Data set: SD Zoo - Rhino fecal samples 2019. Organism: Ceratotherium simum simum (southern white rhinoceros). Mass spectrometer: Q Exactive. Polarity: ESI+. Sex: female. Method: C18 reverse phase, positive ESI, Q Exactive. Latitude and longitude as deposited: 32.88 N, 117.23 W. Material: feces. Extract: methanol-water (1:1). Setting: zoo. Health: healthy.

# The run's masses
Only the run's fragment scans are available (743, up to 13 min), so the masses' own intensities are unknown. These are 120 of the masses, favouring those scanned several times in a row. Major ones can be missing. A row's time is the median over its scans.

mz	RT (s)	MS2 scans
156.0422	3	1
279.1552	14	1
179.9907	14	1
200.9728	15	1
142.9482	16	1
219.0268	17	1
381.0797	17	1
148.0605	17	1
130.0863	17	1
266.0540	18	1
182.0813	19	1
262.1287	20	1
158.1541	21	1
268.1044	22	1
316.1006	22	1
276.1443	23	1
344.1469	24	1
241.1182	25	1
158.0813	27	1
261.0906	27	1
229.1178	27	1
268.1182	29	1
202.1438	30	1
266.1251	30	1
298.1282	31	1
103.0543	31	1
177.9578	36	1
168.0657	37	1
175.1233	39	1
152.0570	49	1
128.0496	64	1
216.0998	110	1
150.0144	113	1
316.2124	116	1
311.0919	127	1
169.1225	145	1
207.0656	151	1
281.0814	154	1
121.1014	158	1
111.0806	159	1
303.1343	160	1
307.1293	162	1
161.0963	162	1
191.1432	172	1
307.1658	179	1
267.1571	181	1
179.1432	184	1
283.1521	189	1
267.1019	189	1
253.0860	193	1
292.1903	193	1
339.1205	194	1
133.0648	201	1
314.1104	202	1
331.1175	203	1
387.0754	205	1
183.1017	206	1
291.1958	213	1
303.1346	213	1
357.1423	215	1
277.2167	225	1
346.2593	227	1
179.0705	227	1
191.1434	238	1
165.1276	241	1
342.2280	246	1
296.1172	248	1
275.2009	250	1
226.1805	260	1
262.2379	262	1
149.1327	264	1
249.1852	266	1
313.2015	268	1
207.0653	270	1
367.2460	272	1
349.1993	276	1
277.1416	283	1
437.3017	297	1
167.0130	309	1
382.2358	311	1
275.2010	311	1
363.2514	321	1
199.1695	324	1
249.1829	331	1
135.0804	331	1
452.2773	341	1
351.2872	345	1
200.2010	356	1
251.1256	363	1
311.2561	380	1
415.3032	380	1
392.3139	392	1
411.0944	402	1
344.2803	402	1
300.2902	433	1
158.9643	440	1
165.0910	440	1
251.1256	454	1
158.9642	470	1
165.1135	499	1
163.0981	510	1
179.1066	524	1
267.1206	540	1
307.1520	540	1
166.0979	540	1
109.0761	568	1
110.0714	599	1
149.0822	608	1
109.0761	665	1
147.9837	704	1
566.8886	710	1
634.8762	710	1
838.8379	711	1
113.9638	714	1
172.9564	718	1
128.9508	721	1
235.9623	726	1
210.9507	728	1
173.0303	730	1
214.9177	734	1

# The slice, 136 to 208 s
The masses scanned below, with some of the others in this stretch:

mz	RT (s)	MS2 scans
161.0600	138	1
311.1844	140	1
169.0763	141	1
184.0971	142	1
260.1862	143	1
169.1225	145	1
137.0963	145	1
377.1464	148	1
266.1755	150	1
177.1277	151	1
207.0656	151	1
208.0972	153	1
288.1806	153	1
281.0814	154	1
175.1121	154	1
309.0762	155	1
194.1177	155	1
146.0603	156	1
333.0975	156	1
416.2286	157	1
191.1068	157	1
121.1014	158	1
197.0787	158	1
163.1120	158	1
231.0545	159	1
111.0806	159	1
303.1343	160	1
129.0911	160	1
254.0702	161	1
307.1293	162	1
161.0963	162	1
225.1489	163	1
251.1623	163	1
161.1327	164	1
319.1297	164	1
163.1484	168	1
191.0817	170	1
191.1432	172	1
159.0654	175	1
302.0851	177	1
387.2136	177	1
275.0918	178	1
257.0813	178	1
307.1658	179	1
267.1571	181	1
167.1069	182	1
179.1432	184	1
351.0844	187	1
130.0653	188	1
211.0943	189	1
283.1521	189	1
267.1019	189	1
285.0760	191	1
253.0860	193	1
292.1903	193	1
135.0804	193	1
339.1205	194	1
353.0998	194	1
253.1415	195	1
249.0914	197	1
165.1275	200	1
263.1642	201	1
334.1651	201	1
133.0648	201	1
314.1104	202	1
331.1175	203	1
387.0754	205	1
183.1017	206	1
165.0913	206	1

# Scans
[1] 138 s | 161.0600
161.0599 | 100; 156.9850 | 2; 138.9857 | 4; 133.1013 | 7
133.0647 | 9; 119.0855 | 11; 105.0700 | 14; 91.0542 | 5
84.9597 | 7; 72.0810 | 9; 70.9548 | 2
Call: The ion is C10H9O2+.

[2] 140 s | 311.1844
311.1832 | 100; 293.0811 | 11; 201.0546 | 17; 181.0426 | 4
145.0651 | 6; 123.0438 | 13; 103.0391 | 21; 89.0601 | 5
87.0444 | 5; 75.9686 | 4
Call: By mass alone: 123.0438 C7H7O2+, 103.0391 C4H7O3+, 89.0601 C4H9O2+, 87.0444 C4H7O2+.

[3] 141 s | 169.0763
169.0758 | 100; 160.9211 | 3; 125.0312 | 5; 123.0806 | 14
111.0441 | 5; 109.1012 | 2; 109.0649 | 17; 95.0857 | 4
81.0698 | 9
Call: By mass alone: 109.1012 C8H13+, 95.0857 C7H11+, 81.0698 C6H9+.

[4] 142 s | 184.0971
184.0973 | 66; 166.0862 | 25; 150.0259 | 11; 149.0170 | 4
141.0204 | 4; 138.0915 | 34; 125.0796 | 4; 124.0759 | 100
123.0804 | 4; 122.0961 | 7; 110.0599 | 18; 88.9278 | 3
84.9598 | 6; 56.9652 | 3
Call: Likely formula C9H13NO3 ([M+H]+, ion C9H14NO3+).
Peak formulas, by exact mass:
- 110.0599: C6H8NO+ (loss of C3H6O2)
- 122.0961: C8H12N+ (loss of CH2O3)
- 123.0804: C8H11O+ (loss of CH3NO2)
- 124.0759: C7H10NO+ (loss of C2H4O2)
- 138.0915: C8H12NO+ (loss of CH2O2)
- 166.0862: C9H12NO2+ (loss of H2O)
- 184.0973: C9H14NO3+ (precursor)
Ranked candidates for C9H13NO3 [M+H]+:
- 7% CC1(C)OC(=O)C2C(=O)NCCC21
- 4% O=C(O)CC12CCCN1C(=O)CC2 (in silico)
- 89% none of these

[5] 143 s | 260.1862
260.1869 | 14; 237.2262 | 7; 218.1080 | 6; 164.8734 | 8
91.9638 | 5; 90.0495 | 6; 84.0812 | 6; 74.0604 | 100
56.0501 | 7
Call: Best ion formula, uncertain: C13H26NO4+.
Peak formulas, by exact mass:
- 56.0501: C3H6N+
- 74.0604: C3H8NO+
- 84.0812: C5H10N+
- 260.1869: C13H26NO4+ (precursor)

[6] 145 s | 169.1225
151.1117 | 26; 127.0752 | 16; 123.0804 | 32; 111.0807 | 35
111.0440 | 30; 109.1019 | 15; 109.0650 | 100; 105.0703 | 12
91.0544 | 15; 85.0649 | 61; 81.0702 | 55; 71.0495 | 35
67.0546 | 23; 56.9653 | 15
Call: The ion is C10H17O2+.
Peak formulas, by exact mass:
- 67.0546: C5H7+
- 71.0495: C4H7O+ (loss of C6H10O)
- 81.0702: C6H9+ (loss of C4H8O2)
- 85.0649: C5H9O+ (loss of C5H8O)
- 91.0544: C7H7+
- 105.0703: C8H9+
- 109.0650: C7H9O+ (loss of C3H8O)
- 109.1019: C8H13+ (loss of C2H4O2)
- 111.0440: C6H7O2+ (loss of C4H10)
- 111.0807: C7H11O+ (loss of C3H6O)
- 123.0804: C8H11O+ (loss of C2H6O)
- 127.0752: C7H11O2+ (loss of C3H6)
- 151.1117: C10H15O+ (loss of H2O)

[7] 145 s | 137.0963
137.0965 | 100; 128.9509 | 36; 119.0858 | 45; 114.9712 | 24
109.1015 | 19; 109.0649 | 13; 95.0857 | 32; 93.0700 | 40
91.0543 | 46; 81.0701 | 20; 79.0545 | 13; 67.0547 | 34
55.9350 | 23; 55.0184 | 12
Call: The ion is C9H13O+.
Peak formulas, by exact mass:
- 55.0184: C3H3O+ (loss of C6H10)
- 67.0547: C5H7+ (loss of C4H6O)
- 79.0545: C6H7+ (loss of C3H6O)
- 81.0701: C6H9+ (loss of C3H4O)
- 91.0543: C7H7+ (loss of C2H6O)
- 93.0700: C7H9+ (loss of C2H4O)
- 95.0857: C7H11+ (loss of C2H2O)
- 109.0649: C7H9O+ (loss of C2H4)
- 109.1015: C8H13+ (loss of CO)
- 119.0858: C9H11+ (loss of H2O)
- 137.0965: C9H13O+ (precursor)

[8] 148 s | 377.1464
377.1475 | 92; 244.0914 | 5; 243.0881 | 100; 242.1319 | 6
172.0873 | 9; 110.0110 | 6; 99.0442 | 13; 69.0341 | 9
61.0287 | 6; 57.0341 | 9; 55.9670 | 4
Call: [M+H]+, C17H20N4O6, Cc1cc2nc3c(=O)[nH]c(=O)nc-3n(CC(O)C(O)C(O)CO)c2cc1C, Riboflavin [level 2] Stereochemistry is not determined. Compound class: Organoheterocyclic compounds / Pteridines and derivatives.
Peak formulas, by exact mass:
- 57.0341: C3H5O+
- 61.0287: C2H5O2+
- 69.0341: C4H5O+
- 99.0442: C5H7O2+
- 172.0873: C10H10N3+
- 243.0881: C12H11N4O2+
- 377.1475: C17H21N4O6+ (precursor)

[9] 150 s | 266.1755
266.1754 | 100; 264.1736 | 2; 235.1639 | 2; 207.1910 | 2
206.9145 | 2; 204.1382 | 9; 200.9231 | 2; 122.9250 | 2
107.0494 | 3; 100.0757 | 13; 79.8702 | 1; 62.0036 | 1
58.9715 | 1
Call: Likely formula C15H23NO3 ([M+H]+, ion C15H24NO3+). A better scan would help confirm this.
Peak formulas, by exact mass:
- 62.0036: C4N+
- 100.0757: C5H10NO+
- 107.0494: C7H7O+
- 204.1382: C13H18NO+ (loss of C2H6O2)
Ranked candidates for C15H23NO3 [M+H]+:
- 20% 1-(2,5-dimethylphenoxy)-3-morpholin-4-ylpropan-2-ol, Cc1ccc(C)c(OCC(O)CN2CCOCC2)c1
- 80% none of these

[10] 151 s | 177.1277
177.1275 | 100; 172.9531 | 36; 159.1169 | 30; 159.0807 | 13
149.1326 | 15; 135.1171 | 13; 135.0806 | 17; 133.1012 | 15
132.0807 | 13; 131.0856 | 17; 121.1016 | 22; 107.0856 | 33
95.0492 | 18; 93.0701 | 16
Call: The ion is C12H17O+.
Peak formulas, by exact mass:
- 93.0701: C7H9+ (loss of C5H8O)
- 95.0492: C6H7O+ (loss of C6H10)
- 107.0856: C8H11+ (loss of C4H6O)
- 121.1016: C9H13+ (loss of C3H4O)
- 131.0856: C10H11+ (loss of C2H6O)
- 133.1012: C10H13+ (loss of C2H4O)
- 135.0806: C9H11O+ (loss of C3H6)
- 135.1171: C10H15+ (loss of C2H2O)
- 149.1326: C11H17+ (loss of CO)
- 159.1169: C12H15+ (loss of H2O)
- 177.1275: C12H17O+ (precursor)

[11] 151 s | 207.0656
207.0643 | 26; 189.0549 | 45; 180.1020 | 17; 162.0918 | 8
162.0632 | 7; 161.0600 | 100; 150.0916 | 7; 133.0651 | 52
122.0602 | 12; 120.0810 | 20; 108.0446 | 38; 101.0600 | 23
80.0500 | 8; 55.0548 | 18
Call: Losses from the precursor: H2O to 189.0549, CH2O2 to 161.0600, C2H2O3 to 133.0651. Tentative formulas, best first: C11H11O4+ 0.94. Top candidate: [M+H]+ of C11H10O4. If C11H11O4+: assigned ions: 189.0549 C11H9O3+, 161.0600 C10H9O2+, 133.0651 C9H9O+, 55.0548 C4H7+.

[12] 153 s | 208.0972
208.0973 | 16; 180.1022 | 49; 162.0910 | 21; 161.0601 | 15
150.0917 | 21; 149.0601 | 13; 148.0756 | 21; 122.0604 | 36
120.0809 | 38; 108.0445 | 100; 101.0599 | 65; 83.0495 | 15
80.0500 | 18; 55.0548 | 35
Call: The ion is C11H14NO3+.
Peak formulas, by exact mass:
- 55.0548: C4H7+
- 80.0500: C5H6N+
- 83.0495: C5H7O+
- 101.0599: C5H9O2+
- 108.0445: C6H6NO+
- 120.0809: C8H10N+ (loss of C3H4O3)
- 122.0604: C7H8NO+ (loss of C4H6O2)
- 148.0756: C9H10NO+ (loss of C2H4O2)
- 149.0601: C9H9O2+ (loss of C2H5NO)
- 150.0917: C9H12NO+ (loss of C2H2O2)
- 161.0601: C10H9O2+ (loss of CH5NO)
- 162.0910: C10H12NO+ (loss of CH2O2)
- 180.1022: C10H14NO2+ (loss of CO)
- 208.0973: C11H14NO3+ (precursor)
Ranked candidates:
- 6% 5-[2-formyl-5-(hydroxymethyl)pyrrol-1-yl]pentanoic acid, O=Cc1ccc(CO)n1CCCCC(=O)O as [M+H-H2O]+ (in silico)
- 6% CC(C)C1C(=O)OCc2ccc(C=O)n21 as [M+H]+
- 3% CC(CC(=O)O)Cn1c(C=O)ccc1CO as [M+H-H2O]+ (in silico)
- 85% none of these

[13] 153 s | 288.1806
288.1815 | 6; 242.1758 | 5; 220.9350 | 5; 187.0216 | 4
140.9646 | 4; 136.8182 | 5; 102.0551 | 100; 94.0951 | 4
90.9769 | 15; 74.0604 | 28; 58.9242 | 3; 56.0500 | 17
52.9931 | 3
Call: Likely formula C14H25NO5 ([M+H]+, ion C14H26NO5+).
Peak formulas, by exact mass:
- 56.0500: C3H6N+
- 74.0604: C3H8NO+
- 102.0551: C4H8NO2+
- 242.1758: C13H24NO3+ (loss of CH2O2)
- 288.1815: C14H26NO5+ (precursor)

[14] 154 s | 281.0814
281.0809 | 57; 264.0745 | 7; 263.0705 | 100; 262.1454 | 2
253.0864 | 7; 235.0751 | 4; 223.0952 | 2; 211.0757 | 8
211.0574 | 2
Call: The ion is C17H13O4+.
Peak formulas, by exact mass:
- 211.0757: C14H11O2+ (loss of C3H2O2)
- 235.0751: C16H11O2+ (loss of CH2O2)
- 253.0864: C16H13O3+ (loss of CO)
- 263.0705: C17H11O3+ (loss of H2O)
- 281.0809: C17H13O4+ (precursor)

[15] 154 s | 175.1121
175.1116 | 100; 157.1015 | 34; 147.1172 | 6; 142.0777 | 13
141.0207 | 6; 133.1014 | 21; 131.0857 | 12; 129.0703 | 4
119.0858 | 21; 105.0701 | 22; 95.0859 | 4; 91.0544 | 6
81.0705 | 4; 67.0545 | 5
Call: The ion is C12H15O+.
Peak formulas, by exact mass:
- 67.0545: C5H7+
- 81.0705: C6H9+ (loss of C6H6O)
- 91.0544: C7H7+ (loss of C5H8O)
- 95.0859: C7H11+ (loss of C5H4O)
- 105.0701: C8H9+ (loss of C4H6O)
- 119.0858: C9H11+ (loss of C3H4O)
- 129.0703: C10H9+ (loss of C2H6O)
- 131.0857: C10H11+ (loss of C2H4O)
- 133.1014: C10H13+ (loss of C2H2O)
- 142.0777: C11H10+•
- 147.1172: C11H15+ (loss of CO)
- 157.1015: C12H13+ (loss of H2O)
- 175.1116: C12H15O+ (precursor)
Ranked candidates for C12H14O [M+H]+:
- 19% Cc1ccc2c(c1)C(=O)CCC2C
- 81% none of these

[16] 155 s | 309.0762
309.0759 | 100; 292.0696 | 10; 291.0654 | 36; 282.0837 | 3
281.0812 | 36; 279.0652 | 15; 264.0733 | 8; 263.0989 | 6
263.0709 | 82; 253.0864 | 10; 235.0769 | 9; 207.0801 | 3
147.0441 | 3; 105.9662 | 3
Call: Likely formula C18H12O5 ([M+H]+, ion C18H13O5+).
Peak formulas, by exact mass:
- 147.0441: C9H7O2+
- 253.0864: C16H13O3+ (loss of C2O2)
- 263.0709: C17H11O3+ (loss of CH2O2)
- 279.0652: C17H11O4+ (loss of CH2O)
- 281.0812: C17H13O4+ (loss of CO)
- 291.0654: C18H11O4+ (loss of H2O)
- 309.0759: C18H13O5+ (precursor)
Ranked candidates for C18H12O5 [M+H]+:
- 6% 4,9,11-trihydroxy-2-methyl-11H-benzo[b]fluorene-5,10-dione, Cc1cc(O)c2c(c1)C(O)C1=C2C(=O)c2cccc(O)c2C1=O
- 5% Lagumycin B, Cc1cc(O)c2c(c1)COC1=C2C(=O)c2cccc(O)c2C1=O
- 89% none of these

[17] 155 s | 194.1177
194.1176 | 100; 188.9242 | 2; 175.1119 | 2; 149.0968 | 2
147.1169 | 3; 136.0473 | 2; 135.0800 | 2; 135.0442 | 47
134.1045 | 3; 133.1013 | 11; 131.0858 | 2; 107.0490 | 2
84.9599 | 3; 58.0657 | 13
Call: [M]+ of C11H16NO2; best candidate, uncertain: (4-carboxyphenyl)methyl-trimethylazanium, C[N+](C)(C)Cc1ccc(C(=O)O)cc1.
Peak formulas, by exact mass:
- 58.0657: C3H8N+
- 107.0490: C7H7O+ (loss of C4H9NO)
- 133.1013: C10H13+ (loss of CH3NO2)
- 135.0442: C8H7O2+ (loss of C3H9N)
- 149.0968: C10H13O+ (loss of CH3NO)
- 194.1176: C11H16NO2+ (precursor)
Ranked candidates for C11H16NO2 [M]+:
- 54% (4-carboxyphenyl)methyl-trimethylazanium, C[N+](C)(C)Cc1ccc(C(=O)O)cc1
- 6% (3-carboxyphenyl)methyl-trimethylazanium, C[N+](C)(C)Cc1cccc(C(=O)O)c1
- 40% none of these

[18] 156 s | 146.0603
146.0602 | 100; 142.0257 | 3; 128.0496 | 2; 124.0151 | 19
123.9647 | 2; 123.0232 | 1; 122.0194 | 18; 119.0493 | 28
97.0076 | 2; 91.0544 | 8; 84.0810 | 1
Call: The ion is C9H8NO+.

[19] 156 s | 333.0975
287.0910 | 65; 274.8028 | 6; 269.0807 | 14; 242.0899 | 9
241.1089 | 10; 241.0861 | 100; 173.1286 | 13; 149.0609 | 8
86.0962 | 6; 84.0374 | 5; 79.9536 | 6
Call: The ion is C17H17O7+. A better scan would help confirm this.
Peak formulas, by exact mass:
- 149.0609: C9H9O2+
- 241.0861: C15H13O3+ (loss of C2H4O4)
- 269.0807: C16H13O4+ (loss of CH2O2 + H2O)
- 287.0910: C16H15O5+ (loss of CH2O2)

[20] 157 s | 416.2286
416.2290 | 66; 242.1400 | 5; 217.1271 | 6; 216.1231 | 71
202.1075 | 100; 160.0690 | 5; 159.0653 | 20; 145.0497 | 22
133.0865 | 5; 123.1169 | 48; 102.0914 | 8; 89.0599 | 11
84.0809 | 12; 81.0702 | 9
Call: Likely formula C20H33NO8 ([M+H]+, ion C20H34NO8+).
Peak formulas, by exact mass:
- 81.0702: C6H9+
- 84.0809: C5H10N+
- 89.0599: C4H9O2+
- 102.0914: C5H12NO+
- 123.1169: C9H15+
- 133.0865: C6H13O3+
- 145.0497: C6H9O4+
- 159.0653: C7H11O4+
- 202.1075: C9H16NO4+
- 216.1231: C10H18NO4+
- 242.1400: C12H20NO4+
- 416.2290: C20H34NO8+ (precursor)

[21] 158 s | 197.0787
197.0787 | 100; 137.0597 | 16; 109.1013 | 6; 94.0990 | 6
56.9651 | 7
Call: Best ion formula, uncertain: C8H14NaO4+. Another ion of the same compound would help confirm this.
Peak formulas, by exact mass:
- 137.0597: C8H9O2+
- 197.0787: C8H14NaO4+ (precursor)

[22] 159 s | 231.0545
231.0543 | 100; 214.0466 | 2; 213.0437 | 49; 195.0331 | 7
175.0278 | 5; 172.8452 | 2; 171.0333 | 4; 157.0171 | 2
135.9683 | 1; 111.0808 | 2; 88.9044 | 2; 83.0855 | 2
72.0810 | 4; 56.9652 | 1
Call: Likely metal adduct ion.

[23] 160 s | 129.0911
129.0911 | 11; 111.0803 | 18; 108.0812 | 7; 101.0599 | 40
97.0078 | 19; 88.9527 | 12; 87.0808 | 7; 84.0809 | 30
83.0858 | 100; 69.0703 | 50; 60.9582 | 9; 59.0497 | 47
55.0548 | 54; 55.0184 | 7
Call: Losses from the precursor: H2O to 111.0803, C2H4 to 101.0599, CH2O2 to 83.0858, C2H4O2 to 69.0703. By mass alone: 111.0803 C7H11O+, 101.0599 C5H9O2+, 87.0808 C5H11O+, 84.0809 C5H10N+, 83.0858 C6H11+, 69.0703 C5H9+, 55.0184 C3H3O+.

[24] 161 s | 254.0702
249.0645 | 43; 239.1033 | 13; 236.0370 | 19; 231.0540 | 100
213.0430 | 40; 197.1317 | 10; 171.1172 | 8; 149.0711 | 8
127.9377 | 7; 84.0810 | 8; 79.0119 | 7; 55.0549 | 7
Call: Likely metal adduct ion.

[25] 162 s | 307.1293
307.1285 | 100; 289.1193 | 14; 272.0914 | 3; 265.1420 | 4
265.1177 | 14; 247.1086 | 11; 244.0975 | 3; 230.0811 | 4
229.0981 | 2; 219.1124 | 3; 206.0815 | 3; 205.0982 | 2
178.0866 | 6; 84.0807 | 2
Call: Likely formula C15H18N2O5 ([M+H]+, ion C15H19N2O5+).
Peak formulas, by exact mass:
- 84.0807: C5H10N+
- 178.0866: C10H12NO2+
- 205.0982: C11H13N2O2+
- 206.0815: C11H12NO3+
- 219.1124: C12H15N2O2+ (loss of C3H4O3)
- 229.0981: C13H13N2O2+ (loss of C2H6O3)
- 230.0811: C13H12NO3+ (loss of C2H7NO2)
- 244.0975: C14H14NO3+ (loss of CH5NO2)
- 247.1086: C13H15N2O3+ (loss of C2H4O2)
- 272.0914: C15H14NO4+ (loss of H2O + NH3)
- 289.1193: C15H17N2O4+ (loss of H2O)
- 307.1285: C15H19N2O5+ (precursor)

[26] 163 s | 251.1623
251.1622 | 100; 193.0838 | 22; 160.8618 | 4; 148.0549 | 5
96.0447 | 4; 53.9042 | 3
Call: Best ion formula, uncertain: C13H24NaO3+. A better scan would help confirm this.
Peak formulas, by exact mass:
- 193.0838: C9H14NaO3+ (loss of C4H10)
- 251.1622: C13H24NaO3+ (precursor)
Ranked candidates for C13H24O3 [M+Na]+:
- 26% menthyl lactate, CC1CCC(C(C)C)C(OC(=O)C(C)O)C1
- 74% none of these

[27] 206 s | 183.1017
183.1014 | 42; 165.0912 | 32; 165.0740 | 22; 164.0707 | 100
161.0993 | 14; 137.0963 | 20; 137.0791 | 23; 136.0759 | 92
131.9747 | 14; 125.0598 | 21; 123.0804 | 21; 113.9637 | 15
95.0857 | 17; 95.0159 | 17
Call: Best ion formula, uncertain: C10H15O3+. Much of the strong signal is not assigned to this ion.

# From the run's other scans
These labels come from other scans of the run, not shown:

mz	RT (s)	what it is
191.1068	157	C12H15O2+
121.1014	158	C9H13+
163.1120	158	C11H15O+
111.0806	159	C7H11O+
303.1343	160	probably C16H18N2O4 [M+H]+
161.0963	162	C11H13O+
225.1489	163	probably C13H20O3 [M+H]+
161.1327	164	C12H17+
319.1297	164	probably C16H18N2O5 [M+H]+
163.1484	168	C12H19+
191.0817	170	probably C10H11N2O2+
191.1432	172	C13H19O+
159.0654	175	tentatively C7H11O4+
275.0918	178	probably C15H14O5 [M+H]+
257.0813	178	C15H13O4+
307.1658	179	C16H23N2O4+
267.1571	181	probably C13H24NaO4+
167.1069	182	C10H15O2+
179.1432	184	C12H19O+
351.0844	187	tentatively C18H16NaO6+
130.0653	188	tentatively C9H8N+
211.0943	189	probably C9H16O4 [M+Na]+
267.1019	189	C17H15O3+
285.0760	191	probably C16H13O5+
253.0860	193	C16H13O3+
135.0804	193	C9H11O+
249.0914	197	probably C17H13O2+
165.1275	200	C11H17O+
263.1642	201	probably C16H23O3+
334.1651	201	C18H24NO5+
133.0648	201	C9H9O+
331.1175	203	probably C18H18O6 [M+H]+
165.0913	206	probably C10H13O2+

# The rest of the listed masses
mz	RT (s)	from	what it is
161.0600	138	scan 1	probably C10H9O2+
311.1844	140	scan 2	not assigned
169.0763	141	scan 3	not assigned
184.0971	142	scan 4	probably C9H13NO3 [M+H]+
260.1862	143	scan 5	tentatively C13H26NO4+
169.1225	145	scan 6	C10H17O2+
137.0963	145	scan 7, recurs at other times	C9H13O+ (perhaps background, or a peak's tail)
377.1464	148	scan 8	putatively Riboflavin, C17H20N4O6 [M+H]+
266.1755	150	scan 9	probably C15H23NO3 [M+H]+
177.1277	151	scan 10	C12H17O+
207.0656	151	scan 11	not assigned
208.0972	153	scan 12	C11H14NO3+
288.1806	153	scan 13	probably C14H25NO5 [M+H]+
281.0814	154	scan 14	C17H13O4+
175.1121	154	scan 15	C12H15O+
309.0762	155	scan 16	probably C18H12O5 [M+H]+
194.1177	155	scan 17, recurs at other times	tentatively (4-carboxyphenyl)methyl-trimethylazanium, C11H16NO2 [M]+, usually a lab contaminant (perhaps background, or a peak's tail)
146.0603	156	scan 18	probably C9H8NO+
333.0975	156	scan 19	probably C17H17O7+
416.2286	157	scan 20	probably C20H33NO8 [M+H]+
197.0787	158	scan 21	tentatively C8H14NaO4+
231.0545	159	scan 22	probably a metal adduct ion
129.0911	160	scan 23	not assigned
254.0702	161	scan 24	probably a metal adduct ion
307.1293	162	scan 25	probably C15H18N2O5 [M+H]+
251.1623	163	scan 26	tentatively C13H24NaO3+
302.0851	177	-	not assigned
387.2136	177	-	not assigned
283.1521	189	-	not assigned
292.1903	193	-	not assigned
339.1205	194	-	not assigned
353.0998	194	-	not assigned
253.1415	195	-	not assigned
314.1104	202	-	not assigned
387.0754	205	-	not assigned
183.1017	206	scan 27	tentatively C10H15O3+ (the spectrum may be mixed)